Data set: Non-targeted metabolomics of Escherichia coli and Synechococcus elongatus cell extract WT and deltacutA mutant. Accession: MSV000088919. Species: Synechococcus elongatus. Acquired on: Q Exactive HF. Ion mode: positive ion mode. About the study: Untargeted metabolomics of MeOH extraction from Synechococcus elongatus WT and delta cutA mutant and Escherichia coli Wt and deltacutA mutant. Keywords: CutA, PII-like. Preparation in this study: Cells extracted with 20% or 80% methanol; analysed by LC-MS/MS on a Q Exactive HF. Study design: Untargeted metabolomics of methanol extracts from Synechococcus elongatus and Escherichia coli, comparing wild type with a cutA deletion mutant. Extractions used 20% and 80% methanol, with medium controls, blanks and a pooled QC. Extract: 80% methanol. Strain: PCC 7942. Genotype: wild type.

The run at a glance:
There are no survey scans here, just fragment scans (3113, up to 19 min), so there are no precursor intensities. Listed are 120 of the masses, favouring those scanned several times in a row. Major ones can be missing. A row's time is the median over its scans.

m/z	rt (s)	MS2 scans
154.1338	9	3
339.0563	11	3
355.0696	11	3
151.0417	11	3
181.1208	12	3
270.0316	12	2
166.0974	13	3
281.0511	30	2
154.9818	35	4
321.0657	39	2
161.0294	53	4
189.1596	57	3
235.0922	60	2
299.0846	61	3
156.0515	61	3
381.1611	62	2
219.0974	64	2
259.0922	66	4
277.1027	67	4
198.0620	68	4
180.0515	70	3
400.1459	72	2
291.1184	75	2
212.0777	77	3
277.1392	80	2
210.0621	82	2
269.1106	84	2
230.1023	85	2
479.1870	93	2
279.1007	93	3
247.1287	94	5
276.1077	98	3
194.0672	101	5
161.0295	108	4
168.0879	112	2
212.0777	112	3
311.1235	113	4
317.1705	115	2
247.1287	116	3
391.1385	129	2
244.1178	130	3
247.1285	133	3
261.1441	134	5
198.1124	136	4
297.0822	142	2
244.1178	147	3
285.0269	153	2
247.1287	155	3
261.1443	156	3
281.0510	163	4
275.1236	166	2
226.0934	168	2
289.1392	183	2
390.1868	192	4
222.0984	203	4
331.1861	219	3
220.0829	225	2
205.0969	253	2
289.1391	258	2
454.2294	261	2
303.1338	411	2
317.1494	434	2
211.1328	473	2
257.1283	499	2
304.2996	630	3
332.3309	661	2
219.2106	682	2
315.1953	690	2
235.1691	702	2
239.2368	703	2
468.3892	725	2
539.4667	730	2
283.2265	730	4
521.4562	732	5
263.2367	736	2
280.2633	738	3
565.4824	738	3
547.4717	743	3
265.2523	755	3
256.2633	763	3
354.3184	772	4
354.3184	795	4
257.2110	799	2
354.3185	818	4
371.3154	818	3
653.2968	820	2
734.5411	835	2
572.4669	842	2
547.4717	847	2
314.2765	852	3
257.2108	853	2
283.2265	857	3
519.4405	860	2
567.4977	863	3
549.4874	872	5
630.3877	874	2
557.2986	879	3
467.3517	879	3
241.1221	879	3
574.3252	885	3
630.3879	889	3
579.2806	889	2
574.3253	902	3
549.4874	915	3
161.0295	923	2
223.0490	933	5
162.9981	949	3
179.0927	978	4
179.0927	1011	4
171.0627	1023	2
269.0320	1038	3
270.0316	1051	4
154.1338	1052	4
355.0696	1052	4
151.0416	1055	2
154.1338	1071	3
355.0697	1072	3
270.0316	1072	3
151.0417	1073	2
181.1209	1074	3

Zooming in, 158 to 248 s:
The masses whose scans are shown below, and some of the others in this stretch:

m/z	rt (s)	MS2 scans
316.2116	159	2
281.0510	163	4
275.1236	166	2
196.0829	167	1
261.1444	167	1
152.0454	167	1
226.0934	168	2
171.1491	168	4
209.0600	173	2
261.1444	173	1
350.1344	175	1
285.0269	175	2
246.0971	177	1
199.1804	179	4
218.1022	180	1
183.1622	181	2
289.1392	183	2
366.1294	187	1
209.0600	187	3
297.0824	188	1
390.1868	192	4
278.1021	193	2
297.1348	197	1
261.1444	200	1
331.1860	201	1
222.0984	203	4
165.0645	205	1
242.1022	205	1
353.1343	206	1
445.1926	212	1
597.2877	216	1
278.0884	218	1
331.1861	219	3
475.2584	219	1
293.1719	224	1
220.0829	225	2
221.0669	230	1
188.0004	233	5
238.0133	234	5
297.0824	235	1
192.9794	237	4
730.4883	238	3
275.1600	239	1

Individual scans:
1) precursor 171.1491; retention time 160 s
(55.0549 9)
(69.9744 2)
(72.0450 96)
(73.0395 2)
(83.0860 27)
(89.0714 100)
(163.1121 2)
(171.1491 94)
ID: Ion C9H19N2O+, likely [M+H]+ of C9H18N2O; structure open.
Annotated peaks: 55.0549 C4H7+; 72.0450 C3H6NO+ (loss of C6H13N); 83.0860 C6H11+ (loss of C3H8N2O); 89.0714 C3H9N2O+ (loss of C6H10); 171.1491 C9H19N2O+ (precursor)
Structure candidates for C9H18N2O [M+H]+, most likely first: 3-Cyclohexyl-1,1-dimethylurea, CN(C)C(=O)NC1CCCCC1: 0.28; other: 0.72

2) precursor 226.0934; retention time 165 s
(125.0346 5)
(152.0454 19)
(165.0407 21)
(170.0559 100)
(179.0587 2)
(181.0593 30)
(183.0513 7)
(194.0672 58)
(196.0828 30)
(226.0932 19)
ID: Ion C8H12N5O3+, likely [M+H]+ of C8H11N5O3; structure open. Class: Imidazopyrimidines.
Annotated peaks: 125.0346 C5H5N2O2+; 152.0454 C6H6N3O2+ (loss of C2H6N2O); 165.0407 C6H5N4O2+ (loss of C2H7NO); 170.0559 C6H8N3O3+ (loss of C2H4N2); 181.0593 C6H7N5O2+•; 183.0513 C6H7N4O3+ (loss of C2H5N); 194.0672 C7H8N5O2+ (loss of CH4O); 196.0828 C7H10N5O2+ (loss of CH2O); 226.0932 C8H12N5O3+ (precursor)

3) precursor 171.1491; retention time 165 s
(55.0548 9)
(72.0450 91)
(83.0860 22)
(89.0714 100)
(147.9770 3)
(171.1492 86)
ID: Ion C9H19N2O+, likely [M+H]+ of C9H18N2O; structure open.
Annotated peaks: 55.0548 C4H7+; 72.0450 C3H6NO+ (loss of C6H13N); 83.0860 C6H11+ (loss of C3H8N2O); 89.0714 C3H9N2O+ (loss of C6H10); 171.1492 C9H19N2O+ (precursor)
Structure candidates for C9H18N2O [M+H]+, most likely first: 3-Cyclohexyl-1,1-dimethylurea, CN(C)C(=O)NC1CCCCC1: 0.28; other: 0.72

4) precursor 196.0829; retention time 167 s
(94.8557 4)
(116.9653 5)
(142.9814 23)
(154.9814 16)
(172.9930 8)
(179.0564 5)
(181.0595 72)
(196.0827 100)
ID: Ion formula C7H10N5O2+; adduct and structure open. Possibly formed in the source.
Annotated peaks: 179.0564 C7H7N4O2+ (loss of NH3); 181.0595 C6H7N5O2+•; 196.0827 C7H10N5O2+ (precursor)

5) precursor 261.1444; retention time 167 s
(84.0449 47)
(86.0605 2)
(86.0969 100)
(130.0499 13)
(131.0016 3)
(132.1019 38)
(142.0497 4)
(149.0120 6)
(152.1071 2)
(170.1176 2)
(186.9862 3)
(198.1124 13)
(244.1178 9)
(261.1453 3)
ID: Level 2: gamma-Glutamylleucine | C11H20N2O5 | [M+H]+ | CC(C)CC(N=C(O)CCC(N)C(=O)O)C(=O)O Isomers are not excluded. Belongs to Organic acids and derivatives > Carboxylic acids and derivatives.
Annotated peaks: 84.0449 C4H6NO+; 86.0605 C4H8NO+; 86.0969 C5H12N+; 130.0499 C5H8NO3+; 132.1019 C6H14NO2+; 142.0497 C6H8NO3+; 152.1071 C9H14NO+; 170.1176 C9H16NO2+ (loss of C2H5NO3); 198.1124 C10H16NO3+ (loss of CH5NO2); 244.1178 C11H18NO5+ (loss of NH3); 261.1453 C11H21N2O5+ (precursor)

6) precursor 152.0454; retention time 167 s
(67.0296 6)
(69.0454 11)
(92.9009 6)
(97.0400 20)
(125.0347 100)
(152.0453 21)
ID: Ion formula C6H6N3O2+; adduct and structure open.
Annotated peaks: 67.0296 C3H3N2+ (loss of C3H3NO2); 69.0454 C3H5N2+ (loss of C3HNO2); 97.0400 C4H5N2O+ (loss of C2HNO); 125.0347 C5H5N2O2+ (loss of HCN); 152.0453 C6H6N3O2+ (precursor)

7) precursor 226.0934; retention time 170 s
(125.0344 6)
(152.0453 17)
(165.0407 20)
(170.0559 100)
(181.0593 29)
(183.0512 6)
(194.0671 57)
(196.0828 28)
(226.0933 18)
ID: Ion C8H12N5O3+, likely [M+H]+ of C8H11N5O3; structure open. Class: Imidazopyrimidines.
Annotated peaks: 125.0344 C5H5N2O2+; 152.0453 C6H6N3O2+ (loss of C2H6N2O); 165.0407 C6H5N4O2+ (loss of C2H7NO); 170.0559 C6H8N3O3+ (loss of C2H4N2); 181.0593 C6H7N5O2+•; 183.0512 C6H7N4O3+ (loss of C2H5N); 194.0671 C7H8N5O2+ (loss of CH4O); 196.0828 C7H10N5O2+ (loss of CH2O); 226.0933 C8H12N5O3+ (precursor)

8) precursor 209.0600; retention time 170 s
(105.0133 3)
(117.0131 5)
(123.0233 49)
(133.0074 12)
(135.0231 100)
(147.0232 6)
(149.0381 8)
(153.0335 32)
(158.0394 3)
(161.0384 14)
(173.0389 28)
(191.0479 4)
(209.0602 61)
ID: Level 4: C14H9O2+.

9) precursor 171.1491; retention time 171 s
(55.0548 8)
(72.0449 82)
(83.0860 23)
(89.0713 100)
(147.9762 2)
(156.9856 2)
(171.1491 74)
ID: Ion C9H19N2O+, likely [M+H]+ of C9H18N2O; structure open.
Annotated peaks: 55.0548 C4H7+; 72.0449 C3H6NO+ (loss of C6H13N); 83.0860 C6H11+ (loss of C3H8N2O); 89.0713 C3H9N2O+ (loss of C6H10); 171.1491 C9H19N2O+ (precursor)
Structure candidates for C9H18N2O [M+H]+, most likely first: 3-Cyclohexyl-1,1-dimethylurea, CN(C)C(=O)NC1CCCCC1: 0.28; other: 0.72

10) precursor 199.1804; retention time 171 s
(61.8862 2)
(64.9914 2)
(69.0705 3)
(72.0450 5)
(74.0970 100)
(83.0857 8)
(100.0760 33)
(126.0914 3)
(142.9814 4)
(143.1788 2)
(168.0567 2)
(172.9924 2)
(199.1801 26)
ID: Ion C11H23N2O+, likely [M+H]+ of C11H22N2O; structure open. Class: Organic carbonic acids and derivatives.
Annotated peaks: 72.0450 C3H6NO+; 74.0970 C4H12N+; 83.0857 C6H11+; 100.0760 C5H10NO+ (loss of C6H13N); 199.1801 C11H23N2O+ (precursor)
Structure candidates for C11H22N2O [M+H]+, most likely first: 3-cyclohexyl-1,1-diethylurea, CCN(CC)C(=O)NC1CCCCC1: 0.20; other: 0.80

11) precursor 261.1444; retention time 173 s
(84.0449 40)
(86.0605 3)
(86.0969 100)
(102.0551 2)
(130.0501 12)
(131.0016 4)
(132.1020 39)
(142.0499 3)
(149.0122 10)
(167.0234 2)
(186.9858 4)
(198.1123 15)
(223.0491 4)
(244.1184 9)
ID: [M+H]+, C11H20N2O5, CC(C)CC(N=C(O)CCC(N)C(=O)O)C(=O)O, gamma-Glutamylleucine [level 2] Regioisomers cannot be ruled out by MS2. (Carboxylic acids and derivatives).
Annotated peaks: 84.0449 C4H6NO+; 86.0605 C4H8NO+; 86.0969 C5H12N+; 102.0551 C4H8NO2+; 130.0501 C5H8NO3+; 132.1020 C6H14NO2+; 142.0499 C6H8NO3+; 198.1123 C10H16NO3+ (loss of CH5NO2); 244.1184 C11H18NO5+ (loss of NH3)

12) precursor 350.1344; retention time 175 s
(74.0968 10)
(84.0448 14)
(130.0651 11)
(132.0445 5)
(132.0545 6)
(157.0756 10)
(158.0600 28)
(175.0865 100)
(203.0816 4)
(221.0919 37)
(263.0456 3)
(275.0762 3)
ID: Ion C16H20N3O6+, likely [M+H]+ of C16H19N3O6; structure open. Class: Carboxylic acids and derivatives.
Annotated peaks: 74.0968 C4H12N+; 84.0448 C4H6NO+; 130.0651 C9H8N+; 132.0445 C8H6NO+; 157.0756 C10H9N2+; 158.0600 C10H8NO+; 175.0865 C10H11N2O+; 203.0816 C11H11N2O2+; 221.0919 C11H13N2O3+
Structure candidates for C16H19N3O6 [M+H]+, most likely first: NC(CCC(=O)NC(CC1C(=O)Nc2ccccc21)C(=O)O)C(=O)O (in silico): 0.14; other: 0.86

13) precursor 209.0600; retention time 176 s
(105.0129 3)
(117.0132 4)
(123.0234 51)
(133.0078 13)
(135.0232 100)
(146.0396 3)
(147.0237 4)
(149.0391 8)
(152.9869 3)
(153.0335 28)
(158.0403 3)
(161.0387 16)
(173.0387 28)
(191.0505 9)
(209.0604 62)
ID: Precursor ion composition C14H9O2+; no structure assigned.

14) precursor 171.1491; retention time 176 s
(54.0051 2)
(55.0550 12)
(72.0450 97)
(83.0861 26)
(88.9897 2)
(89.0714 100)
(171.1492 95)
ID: Ion C9H19N2O+, likely [M+H]+ of C9H18N2O; structure open.
Annotated peaks: 55.0550 C4H7+; 72.0450 C3H6NO+ (loss of C6H13N); 83.0861 C6H11+ (loss of C3H8N2O); 89.0714 C3H9N2O+ (loss of C6H10); 171.1492 C9H19N2O+ (precursor)
Structure candidates for C9H18N2O [M+H]+, most likely first: 3-Cyclohexyl-1,1-dimethylurea, CN(C)C(=O)NC1CCCCC1: 0.28; other: 0.72

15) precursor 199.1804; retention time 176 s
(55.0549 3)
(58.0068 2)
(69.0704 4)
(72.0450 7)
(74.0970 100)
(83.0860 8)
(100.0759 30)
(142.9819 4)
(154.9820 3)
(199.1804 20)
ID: Ion C11H23N2O+, likely [M+H]+ of C11H22N2O; structure open. Class: Organic carbonic acids and derivatives.
Annotated peaks: 69.0704 C5H9+; 72.0450 C3H6NO+; 74.0970 C4H12N+; 83.0860 C6H11+; 100.0759 C5H10NO+ (loss of C6H13N); 199.1804 C11H23N2O+ (precursor)
Structure candidates for C11H22N2O [M+H]+, most likely first: 3-cyclohexyl-1,1-diethylurea, CCN(CC)C(=O)NC1CCCCC1: 0.20; other: 0.80

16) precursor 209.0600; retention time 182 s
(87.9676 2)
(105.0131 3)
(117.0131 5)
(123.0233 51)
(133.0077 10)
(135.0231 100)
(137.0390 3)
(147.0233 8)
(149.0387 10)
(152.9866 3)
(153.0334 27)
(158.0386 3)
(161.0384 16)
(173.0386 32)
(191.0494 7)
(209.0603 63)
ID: Level 4: C14H9O2+.

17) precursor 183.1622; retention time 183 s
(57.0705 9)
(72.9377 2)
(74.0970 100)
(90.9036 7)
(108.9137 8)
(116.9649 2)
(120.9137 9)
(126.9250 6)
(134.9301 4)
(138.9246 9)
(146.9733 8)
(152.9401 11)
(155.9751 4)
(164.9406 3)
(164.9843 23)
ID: Fragments with one fitting formula: 74.0970 C4H12N+.

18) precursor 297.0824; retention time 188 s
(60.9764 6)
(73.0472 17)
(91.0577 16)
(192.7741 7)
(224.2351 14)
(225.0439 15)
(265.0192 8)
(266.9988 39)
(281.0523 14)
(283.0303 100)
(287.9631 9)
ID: Reads as iron adduct ion (FeC10H25O4S+).

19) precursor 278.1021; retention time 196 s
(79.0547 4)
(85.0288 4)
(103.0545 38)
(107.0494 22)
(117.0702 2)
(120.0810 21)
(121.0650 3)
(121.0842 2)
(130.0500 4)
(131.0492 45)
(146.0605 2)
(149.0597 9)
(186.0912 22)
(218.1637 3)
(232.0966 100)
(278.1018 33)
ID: Ion C14H16NO5+, likely [M+H]+ of C14H15NO5; structure open. Class: Carboxylic acids and derivatives.
Annotated peaks: 79.0547 C6H7+; 103.0545 C8H7+; 107.0494 C7H7O+; 120.0810 C8H10N+; 130.0500 C5H8NO3+; 131.0492 C9H7O+; 149.0597 C9H9O2+; 186.0912 C12H12NO+ (loss of C2H4O4); 232.0966 C13H14NO3+ (loss of CH2O2); 278.1018 C14H16NO5+ (precursor)
Structure candidates, most likely first: O=C(O)C1CCC(=O)N1C(Cc1ccccc1)C(=O)O as [M+H]+ (in silico): 0.17; 2-[[(1R)-1-carboxy-2-phenylethyl]amino]pentanedioic acid, O=C(O)CCC(NC(Cc1ccccc1)C(=O)O)C(=O)O as [M+H-H2O]+: 0.07; O=C(O)C1CC(=O)N(C(Cc2ccccc2)C(=O)O)C1 as [M+H]+: 0.05; CC(=CC(=O)O)C(=O)NC(Cc1ccccc1)C(=O)O as [M+H]+: 0.04; other: 0.67

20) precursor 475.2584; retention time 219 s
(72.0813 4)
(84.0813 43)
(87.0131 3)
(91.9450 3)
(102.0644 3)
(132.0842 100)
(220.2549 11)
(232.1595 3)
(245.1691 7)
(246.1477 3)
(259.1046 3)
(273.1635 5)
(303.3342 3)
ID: Fragments with one fitting formula: 84.0813 C5H10N+. Possible markers: 84.0813 (lysine or pipecolate immonium). Ranked ion formulas (unconfirmed): C21H39N4O6S+ 0.16.

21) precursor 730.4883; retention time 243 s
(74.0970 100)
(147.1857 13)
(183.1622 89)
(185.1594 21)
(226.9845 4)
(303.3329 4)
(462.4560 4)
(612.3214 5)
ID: Fragments with one fitting formula: 74.0970 C4H12N+. Ranked ion formulas (unconfirmed): C42H68NO9+ 0.36.

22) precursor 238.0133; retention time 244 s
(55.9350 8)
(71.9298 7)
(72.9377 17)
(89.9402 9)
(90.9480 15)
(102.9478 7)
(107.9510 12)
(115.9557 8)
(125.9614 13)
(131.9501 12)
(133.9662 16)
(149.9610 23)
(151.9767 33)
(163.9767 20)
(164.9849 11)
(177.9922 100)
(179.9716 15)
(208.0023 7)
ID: Reads as inorganic or metal-containing ion.

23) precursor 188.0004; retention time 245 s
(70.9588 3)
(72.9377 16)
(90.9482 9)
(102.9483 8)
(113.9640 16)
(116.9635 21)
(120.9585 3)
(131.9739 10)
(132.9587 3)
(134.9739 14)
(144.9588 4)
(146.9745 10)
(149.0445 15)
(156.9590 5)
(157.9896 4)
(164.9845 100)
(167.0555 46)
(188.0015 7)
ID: Reads as inorganic or metal-containing ion.

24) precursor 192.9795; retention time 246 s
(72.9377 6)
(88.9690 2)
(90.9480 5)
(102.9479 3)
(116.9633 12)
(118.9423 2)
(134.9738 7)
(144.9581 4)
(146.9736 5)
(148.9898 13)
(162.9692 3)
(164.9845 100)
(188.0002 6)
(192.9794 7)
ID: Reads as inorganic or metal-containing ion.

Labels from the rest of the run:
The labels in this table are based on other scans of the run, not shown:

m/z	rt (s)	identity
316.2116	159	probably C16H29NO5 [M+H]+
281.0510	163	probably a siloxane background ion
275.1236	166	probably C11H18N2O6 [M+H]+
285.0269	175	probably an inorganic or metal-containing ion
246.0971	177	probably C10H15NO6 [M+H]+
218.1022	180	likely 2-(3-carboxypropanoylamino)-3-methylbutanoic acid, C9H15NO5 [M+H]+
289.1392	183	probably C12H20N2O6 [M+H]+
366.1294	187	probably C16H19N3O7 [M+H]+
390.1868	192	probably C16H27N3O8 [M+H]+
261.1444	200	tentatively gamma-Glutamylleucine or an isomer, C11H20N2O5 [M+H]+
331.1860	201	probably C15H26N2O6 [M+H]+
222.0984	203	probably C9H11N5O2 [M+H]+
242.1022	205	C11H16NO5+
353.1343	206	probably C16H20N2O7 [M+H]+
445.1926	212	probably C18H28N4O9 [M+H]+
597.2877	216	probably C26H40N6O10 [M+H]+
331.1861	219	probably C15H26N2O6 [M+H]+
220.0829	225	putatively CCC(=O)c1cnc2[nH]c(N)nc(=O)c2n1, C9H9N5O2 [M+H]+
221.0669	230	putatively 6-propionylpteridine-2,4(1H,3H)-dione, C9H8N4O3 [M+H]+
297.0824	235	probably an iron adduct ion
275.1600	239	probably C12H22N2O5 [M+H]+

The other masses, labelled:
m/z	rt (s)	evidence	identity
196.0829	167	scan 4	probably C7H10N5O2+
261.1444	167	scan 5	putatively gamma-Glutamylleucine or an isomer, C11H20N2O5 [M+H]+
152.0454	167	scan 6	C6H6N3O2+
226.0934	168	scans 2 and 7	probably C8H11N5O3 [M+H]+
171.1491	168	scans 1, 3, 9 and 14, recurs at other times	probably C9H18N2O [M+H]+ (perhaps background, or a peak's tail)
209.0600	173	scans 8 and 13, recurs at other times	C14H9O2+ (perhaps background, or a peak's tail)
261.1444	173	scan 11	putatively gamma-Glutamylleucine or an isomer, C11H20N2O5 [M+H]+
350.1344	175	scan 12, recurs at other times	probably C16H19N3O6 [M+H]+ (perhaps background, or a peak's tail)
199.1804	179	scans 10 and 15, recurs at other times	probably C11H22N2O [M+H]+ (perhaps background, or a peak's tail)
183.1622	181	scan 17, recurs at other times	no label (perhaps background, or a peak's tail)
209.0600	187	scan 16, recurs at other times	C14H9O2+ (perhaps background, or a peak's tail)
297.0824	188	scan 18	probably an iron adduct ion
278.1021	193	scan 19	probably C14H15NO5 [M+H]+
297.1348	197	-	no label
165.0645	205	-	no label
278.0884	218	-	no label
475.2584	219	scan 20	no label
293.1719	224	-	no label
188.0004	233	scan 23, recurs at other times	probably an inorganic or metal-containing ion (perhaps background, or a peak's tail)
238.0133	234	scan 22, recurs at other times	probably an inorganic or metal-containing ion (perhaps background, or a peak's tail)
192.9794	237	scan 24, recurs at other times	probably an inorganic or metal-containing ion (perhaps background, or a peak's tail)
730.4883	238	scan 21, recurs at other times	no label (perhaps background, or a peak's tail)